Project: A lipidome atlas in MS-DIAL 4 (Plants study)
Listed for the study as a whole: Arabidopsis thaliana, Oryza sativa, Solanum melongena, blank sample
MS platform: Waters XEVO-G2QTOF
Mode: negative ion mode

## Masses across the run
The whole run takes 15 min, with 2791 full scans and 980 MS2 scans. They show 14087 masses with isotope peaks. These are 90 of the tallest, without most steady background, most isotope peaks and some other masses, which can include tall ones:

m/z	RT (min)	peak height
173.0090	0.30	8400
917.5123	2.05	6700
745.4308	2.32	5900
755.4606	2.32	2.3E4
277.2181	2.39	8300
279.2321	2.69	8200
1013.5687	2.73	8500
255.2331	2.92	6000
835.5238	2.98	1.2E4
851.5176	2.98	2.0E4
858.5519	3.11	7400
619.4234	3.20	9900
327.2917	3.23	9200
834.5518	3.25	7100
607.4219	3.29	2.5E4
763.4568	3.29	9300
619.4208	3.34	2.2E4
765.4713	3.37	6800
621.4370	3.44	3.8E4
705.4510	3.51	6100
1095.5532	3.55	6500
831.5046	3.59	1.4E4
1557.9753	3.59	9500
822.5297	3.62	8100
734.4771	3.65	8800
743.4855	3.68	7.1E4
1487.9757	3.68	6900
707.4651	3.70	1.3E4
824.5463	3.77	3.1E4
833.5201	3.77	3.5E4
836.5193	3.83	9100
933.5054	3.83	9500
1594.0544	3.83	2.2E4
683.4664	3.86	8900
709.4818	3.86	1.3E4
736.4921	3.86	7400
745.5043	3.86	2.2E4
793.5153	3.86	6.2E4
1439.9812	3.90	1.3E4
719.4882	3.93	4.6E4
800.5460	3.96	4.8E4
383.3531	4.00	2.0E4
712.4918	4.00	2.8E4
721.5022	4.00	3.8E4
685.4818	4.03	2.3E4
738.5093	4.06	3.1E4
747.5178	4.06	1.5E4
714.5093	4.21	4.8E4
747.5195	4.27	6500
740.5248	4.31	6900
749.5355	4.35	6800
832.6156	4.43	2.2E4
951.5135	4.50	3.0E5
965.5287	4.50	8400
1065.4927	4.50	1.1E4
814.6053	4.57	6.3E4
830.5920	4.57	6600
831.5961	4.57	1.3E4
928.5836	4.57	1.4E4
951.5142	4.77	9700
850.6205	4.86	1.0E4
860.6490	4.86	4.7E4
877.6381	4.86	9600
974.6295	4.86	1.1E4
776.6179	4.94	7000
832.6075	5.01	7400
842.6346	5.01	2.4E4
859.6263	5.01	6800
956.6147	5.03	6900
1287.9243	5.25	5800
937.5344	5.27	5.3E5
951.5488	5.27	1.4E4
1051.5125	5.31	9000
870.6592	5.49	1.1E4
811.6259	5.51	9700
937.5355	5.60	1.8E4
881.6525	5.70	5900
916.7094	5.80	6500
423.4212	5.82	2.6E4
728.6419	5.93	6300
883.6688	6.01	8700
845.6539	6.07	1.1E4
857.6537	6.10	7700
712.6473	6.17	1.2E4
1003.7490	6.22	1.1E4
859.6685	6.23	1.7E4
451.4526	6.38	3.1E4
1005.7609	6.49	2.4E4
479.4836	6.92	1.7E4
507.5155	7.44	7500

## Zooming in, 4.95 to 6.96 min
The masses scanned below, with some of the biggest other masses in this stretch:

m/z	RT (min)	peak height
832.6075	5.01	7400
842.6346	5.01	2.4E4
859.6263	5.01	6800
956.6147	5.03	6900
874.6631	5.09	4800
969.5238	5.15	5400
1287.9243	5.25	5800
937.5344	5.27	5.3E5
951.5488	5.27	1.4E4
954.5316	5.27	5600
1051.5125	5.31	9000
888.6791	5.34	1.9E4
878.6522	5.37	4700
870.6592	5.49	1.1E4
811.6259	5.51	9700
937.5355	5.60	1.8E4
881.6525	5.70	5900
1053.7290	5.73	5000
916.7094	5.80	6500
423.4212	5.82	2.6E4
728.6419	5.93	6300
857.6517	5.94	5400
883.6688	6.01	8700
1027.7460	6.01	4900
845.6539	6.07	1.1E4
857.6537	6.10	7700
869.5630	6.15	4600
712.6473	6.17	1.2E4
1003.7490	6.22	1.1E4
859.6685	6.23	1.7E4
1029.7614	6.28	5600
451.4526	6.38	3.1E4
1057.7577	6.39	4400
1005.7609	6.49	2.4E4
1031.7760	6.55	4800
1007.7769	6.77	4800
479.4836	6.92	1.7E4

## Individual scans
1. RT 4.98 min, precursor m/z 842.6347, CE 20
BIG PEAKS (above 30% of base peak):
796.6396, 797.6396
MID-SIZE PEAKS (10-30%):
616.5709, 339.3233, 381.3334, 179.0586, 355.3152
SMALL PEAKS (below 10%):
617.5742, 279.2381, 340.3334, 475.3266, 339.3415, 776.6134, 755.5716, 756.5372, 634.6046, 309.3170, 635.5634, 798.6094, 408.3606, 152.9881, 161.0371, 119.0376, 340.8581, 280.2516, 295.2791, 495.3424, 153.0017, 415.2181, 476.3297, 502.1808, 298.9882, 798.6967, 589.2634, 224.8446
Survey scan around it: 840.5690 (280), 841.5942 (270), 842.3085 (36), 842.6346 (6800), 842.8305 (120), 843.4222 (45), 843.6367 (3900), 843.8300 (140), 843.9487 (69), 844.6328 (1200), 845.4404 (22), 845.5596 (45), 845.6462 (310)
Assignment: The ion is C47H88NO11-.

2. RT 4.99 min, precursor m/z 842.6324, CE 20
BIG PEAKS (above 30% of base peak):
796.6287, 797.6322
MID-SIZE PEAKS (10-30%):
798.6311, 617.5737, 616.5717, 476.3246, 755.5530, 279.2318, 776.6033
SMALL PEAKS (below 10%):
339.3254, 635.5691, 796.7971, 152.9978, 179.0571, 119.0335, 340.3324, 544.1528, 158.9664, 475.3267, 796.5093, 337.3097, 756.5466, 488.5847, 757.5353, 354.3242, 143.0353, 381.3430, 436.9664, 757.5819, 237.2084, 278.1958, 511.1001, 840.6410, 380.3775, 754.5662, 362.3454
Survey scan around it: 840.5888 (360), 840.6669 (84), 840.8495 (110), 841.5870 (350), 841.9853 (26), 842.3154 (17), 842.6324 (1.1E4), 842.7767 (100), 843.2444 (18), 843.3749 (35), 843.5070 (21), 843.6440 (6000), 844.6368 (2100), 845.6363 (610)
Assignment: The ion is C47H88NO11-. Likely class: Sphingolipids. This scan alone may not settle the call.
Annotated peaks:
  796.6287 = C46H86NO9- (loss of CH2O2)
  776.6033 = C46H82NO8-
  755.5530 = C42H77NO10-•
  617.5737 = C37H77O6-
  476.3246 = C24H46NO8-
  475.3267 = C25H47O8-
  339.3254 = C22H43O2-
  279.2318 = C18H31O2-

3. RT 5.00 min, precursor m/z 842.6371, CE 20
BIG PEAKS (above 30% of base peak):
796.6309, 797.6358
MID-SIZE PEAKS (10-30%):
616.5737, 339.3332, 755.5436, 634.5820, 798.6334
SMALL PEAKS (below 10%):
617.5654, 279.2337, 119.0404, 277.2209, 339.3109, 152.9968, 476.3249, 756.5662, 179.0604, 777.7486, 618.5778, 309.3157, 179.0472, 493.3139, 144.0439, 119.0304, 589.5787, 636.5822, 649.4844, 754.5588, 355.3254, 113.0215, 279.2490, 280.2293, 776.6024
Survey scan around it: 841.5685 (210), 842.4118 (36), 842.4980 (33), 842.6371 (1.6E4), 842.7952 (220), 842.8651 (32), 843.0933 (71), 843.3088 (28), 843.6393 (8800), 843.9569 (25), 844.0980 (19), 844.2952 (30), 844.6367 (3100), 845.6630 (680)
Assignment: The ion is C47H88NO11-. Likely class: Sphingolipids. This scan alone may not settle the call.
Annotated peaks:
  797.6358 = C46H87NO9-•
  796.6309 = C46H86NO9- (loss of CH2O2)
  756.5662 = C42H78NO10- (loss of C5H10O)
  617.5654 = C44H73O-
  476.3249 = C24H46NO8-
  279.2337 = C18H31O2-

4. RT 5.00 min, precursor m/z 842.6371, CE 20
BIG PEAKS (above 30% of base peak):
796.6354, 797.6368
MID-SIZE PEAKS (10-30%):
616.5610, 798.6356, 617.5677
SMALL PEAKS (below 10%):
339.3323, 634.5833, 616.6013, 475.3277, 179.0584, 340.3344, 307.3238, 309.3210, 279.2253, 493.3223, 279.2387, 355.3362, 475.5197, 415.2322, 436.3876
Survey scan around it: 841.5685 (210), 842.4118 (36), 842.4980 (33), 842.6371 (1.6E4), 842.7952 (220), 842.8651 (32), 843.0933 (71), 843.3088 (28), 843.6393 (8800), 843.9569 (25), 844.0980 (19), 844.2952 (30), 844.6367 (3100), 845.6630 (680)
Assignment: The ion is C47H88NO11-. This scan alone may not settle the call.

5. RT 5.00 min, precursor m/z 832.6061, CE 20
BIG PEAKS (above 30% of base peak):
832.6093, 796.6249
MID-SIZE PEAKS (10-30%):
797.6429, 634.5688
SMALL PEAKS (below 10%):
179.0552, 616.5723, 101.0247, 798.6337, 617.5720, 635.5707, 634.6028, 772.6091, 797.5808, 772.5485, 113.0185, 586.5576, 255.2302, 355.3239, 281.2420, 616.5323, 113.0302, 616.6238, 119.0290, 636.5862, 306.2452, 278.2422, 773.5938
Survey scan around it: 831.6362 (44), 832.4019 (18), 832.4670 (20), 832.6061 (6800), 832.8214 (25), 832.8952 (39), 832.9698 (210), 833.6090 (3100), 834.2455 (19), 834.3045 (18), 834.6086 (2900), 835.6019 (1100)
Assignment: Appears at about the same time as scan 1, and together they fit one molecule, C46H87NO9, as [M+HCOO]- there and [M+Cl]- here. Without that clue: Mass differences fit HCl to 796.6249.

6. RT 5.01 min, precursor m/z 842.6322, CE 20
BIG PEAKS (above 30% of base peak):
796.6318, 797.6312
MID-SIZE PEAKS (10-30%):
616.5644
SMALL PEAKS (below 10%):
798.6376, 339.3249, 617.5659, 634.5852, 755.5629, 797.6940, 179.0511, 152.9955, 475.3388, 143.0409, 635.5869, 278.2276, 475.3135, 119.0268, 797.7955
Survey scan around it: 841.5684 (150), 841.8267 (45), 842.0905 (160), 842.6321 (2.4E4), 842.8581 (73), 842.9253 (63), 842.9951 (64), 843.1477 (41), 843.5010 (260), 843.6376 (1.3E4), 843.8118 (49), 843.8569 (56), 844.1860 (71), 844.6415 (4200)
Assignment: The ion is C47H88NO11-. Likely class: Sphingolipids. This scan alone may not settle the call.
Annotated peaks:
  796.6318 = C46H86NO9- (loss of CH2O2)
  755.5629 = C43H79O10- (loss of C4H9NO)
  339.3249 = C22H43O2-

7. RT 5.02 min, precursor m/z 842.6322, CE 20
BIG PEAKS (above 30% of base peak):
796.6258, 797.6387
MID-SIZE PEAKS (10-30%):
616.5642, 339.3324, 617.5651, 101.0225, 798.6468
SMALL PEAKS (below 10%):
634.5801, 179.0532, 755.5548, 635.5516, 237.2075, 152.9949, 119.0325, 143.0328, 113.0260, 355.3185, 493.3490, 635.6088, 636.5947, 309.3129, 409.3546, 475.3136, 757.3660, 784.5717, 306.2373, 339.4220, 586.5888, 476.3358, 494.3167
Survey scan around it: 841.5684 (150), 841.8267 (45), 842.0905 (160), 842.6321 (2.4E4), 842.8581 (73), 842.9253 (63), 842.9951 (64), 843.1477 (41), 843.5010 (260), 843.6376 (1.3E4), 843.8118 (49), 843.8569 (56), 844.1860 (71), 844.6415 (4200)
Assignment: The ion is C47H88NO11-. Likely class: Sphingolipids. This scan alone may not settle the call.
Annotated peaks:
  798.6468 = C46H88NO9- (loss of CO2)
  797.6387 = C46H87NO9-•
  796.6258 = C46H86NO9- (loss of CH2O2)
  634.5801 = C40H76NO4-
  617.5651 = C44H73O-

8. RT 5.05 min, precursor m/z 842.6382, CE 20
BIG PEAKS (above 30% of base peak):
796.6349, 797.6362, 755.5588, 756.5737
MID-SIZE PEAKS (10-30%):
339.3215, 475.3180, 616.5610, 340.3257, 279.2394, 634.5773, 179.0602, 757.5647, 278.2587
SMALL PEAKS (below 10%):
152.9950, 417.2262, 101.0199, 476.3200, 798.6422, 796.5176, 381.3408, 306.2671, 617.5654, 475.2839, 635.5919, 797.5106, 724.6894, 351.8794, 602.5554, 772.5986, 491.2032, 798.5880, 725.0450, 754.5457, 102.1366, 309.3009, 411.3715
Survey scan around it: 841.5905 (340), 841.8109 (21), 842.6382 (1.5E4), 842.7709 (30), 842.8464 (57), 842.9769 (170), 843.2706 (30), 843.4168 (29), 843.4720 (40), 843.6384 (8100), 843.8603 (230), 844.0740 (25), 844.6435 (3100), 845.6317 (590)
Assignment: The ion is C47H88NO11-. This scan alone may not settle the call.

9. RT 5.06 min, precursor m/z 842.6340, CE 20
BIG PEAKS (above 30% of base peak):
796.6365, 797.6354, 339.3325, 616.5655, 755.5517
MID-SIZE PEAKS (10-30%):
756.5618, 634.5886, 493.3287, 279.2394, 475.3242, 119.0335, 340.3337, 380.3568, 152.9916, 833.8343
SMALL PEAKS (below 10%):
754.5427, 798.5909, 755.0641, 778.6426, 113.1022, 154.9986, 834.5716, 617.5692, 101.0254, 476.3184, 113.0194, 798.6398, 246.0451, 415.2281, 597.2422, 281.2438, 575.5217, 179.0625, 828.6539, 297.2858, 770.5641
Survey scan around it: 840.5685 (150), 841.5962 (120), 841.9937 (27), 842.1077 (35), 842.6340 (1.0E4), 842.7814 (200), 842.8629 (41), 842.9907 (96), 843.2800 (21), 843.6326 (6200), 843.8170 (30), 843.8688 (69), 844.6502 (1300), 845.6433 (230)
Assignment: The ion is C47H88NO11-. This scan alone may not settle the call.

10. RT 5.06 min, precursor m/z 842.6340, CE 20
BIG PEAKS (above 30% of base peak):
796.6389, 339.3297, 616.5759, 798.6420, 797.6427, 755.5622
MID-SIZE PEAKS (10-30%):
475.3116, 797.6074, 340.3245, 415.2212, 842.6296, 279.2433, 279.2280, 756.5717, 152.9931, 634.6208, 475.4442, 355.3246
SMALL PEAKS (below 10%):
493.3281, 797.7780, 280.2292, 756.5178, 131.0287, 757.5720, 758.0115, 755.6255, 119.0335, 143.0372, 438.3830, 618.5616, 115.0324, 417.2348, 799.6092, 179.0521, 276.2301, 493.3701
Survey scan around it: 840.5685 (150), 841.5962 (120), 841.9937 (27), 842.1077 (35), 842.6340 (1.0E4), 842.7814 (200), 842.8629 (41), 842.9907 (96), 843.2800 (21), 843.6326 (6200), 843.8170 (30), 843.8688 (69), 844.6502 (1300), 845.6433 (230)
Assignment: The ion is C47H88NO11-. This scan alone may not settle the call.

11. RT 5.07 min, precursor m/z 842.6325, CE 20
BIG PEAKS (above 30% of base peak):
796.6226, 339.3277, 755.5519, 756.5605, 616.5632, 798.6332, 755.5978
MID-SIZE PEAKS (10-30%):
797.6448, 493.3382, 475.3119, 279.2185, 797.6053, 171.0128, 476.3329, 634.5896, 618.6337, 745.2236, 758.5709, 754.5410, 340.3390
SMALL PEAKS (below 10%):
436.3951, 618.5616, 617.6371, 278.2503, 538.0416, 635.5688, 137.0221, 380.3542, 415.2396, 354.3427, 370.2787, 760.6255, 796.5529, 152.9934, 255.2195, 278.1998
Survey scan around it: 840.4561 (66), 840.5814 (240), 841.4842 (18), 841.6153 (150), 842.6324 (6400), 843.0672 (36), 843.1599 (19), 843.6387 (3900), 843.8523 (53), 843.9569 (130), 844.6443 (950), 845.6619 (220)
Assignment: The ion is C47H88NO11-. Likely class: Sphingolipids. This scan alone may not settle the call.
Annotated peaks:
  797.6053 = C45H83NO10-•
  758.5709 = C46H78O8-•
  756.5605 = C42H78NO10- (loss of C5H10O)
  755.5519 = C42H77NO10-•
  493.3382 = C25H49O9-
  436.3951 = C31H50N-
  380.3542 = C24H46NO2-
  339.3277 = C22H43O2-
  279.2185 = C14H31O5-

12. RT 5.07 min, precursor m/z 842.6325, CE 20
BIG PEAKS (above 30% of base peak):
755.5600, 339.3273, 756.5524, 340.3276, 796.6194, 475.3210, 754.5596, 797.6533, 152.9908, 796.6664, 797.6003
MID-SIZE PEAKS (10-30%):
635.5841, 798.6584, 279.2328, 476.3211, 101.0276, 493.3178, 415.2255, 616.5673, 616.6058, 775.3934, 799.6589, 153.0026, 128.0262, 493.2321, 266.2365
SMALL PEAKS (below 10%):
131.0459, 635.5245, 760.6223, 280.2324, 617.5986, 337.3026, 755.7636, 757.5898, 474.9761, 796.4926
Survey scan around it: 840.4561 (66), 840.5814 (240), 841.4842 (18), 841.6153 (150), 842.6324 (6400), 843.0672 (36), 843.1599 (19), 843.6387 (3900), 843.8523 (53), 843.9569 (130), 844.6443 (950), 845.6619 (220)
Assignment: The ion is C47H88NO11-. This scan alone may not settle the call.

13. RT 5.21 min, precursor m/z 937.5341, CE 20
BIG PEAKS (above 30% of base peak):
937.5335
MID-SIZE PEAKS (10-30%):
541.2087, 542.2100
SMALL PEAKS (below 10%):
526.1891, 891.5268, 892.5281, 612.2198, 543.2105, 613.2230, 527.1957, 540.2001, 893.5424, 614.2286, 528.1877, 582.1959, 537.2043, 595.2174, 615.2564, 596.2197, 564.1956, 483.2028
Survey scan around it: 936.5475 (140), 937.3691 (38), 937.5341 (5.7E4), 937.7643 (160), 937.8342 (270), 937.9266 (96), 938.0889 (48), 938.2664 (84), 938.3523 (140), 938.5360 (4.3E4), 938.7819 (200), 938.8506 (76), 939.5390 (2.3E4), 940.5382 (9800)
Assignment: Mass differences fit CO2 to 893.5424, CH2O2 to 891.5268.

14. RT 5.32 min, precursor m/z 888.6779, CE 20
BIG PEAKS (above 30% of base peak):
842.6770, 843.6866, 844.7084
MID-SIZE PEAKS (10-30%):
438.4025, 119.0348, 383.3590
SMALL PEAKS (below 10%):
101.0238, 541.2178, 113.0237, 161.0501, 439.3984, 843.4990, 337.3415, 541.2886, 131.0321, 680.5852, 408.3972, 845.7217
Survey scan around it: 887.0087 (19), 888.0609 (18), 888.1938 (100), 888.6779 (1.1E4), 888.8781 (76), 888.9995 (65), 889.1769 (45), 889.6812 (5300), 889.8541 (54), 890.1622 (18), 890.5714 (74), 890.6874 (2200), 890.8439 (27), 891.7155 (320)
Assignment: The ion is C49H94NO12-. This scan alone may not settle the call.

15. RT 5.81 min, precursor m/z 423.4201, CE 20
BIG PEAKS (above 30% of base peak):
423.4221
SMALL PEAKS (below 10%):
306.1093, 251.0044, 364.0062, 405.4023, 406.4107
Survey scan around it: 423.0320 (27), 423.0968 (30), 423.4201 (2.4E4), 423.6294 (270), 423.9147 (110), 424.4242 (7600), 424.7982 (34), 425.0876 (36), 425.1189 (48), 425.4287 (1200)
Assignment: Best ion formula, uncertain: C28H55O2-.

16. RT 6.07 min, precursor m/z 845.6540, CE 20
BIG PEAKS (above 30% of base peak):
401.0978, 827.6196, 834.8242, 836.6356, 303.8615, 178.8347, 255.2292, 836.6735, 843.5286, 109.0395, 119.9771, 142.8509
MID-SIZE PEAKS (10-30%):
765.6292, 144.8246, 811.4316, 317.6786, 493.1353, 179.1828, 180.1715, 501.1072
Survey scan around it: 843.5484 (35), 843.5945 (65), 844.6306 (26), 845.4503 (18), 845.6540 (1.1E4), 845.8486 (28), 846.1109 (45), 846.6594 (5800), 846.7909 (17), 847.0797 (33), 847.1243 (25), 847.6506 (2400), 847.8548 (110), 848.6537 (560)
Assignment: Best ion formula, uncertain: C51H89O9-. This scan alone may not settle the call. Much of the strong signal is not assigned to this ion.

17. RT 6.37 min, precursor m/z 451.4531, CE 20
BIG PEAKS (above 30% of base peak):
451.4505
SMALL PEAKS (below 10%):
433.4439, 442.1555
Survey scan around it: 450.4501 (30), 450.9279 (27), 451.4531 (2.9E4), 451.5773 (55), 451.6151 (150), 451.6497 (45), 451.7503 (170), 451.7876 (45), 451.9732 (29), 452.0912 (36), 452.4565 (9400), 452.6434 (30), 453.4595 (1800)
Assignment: Best ion formula, uncertain: C30H59O2-. This scan alone may not settle the call.

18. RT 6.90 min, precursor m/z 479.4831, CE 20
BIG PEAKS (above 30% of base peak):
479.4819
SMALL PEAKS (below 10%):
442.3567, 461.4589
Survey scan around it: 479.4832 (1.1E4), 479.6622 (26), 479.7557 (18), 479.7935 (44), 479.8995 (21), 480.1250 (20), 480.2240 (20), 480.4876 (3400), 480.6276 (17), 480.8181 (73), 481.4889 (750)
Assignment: Best ion formula, uncertain: C32H63O2-. This scan alone may not settle the call.

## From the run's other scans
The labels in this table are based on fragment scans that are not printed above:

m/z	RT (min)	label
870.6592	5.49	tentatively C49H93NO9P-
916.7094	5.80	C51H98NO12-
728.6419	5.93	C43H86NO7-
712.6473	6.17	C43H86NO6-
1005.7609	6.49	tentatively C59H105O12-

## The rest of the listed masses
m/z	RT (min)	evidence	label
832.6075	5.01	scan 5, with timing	probably [M+Cl]- of the molecule that gives 842.6346 (C46H87NO9)
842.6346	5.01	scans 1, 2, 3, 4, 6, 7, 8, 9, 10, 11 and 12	probably C47H88NO11-, which with 832.6075 and 859.6263 fits [M+HCOO]- of C46H87NO9
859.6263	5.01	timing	probably [M+NO3]- of the molecule that gives 842.6346 (C46H87NO9)
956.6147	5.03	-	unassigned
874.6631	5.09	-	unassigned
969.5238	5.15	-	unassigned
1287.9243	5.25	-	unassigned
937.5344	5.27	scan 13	unassigned
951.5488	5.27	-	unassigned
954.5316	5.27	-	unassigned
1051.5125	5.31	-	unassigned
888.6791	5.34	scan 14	probably C49H94NO12-
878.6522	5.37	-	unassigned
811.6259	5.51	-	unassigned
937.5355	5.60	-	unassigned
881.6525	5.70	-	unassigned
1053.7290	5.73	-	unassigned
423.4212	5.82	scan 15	tentatively C28H55O2-
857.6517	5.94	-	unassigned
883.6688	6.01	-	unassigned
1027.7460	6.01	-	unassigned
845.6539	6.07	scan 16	tentatively C51H89O9- (the spectrum may be mixed)
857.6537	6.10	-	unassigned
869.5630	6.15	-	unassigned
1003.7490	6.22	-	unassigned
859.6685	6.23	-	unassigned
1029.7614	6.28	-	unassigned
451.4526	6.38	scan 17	tentatively C30H59O2-
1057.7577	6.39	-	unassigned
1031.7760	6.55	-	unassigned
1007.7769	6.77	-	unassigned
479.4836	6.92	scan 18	tentatively C32H63O2-

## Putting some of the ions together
- At 5.01 min, 3 masses probably come from one molecule, C46H87NO9: 842.6346 [M+HCOO]-, 832.6075 [M+Cl]- and 859.6263 [M+NO3]-.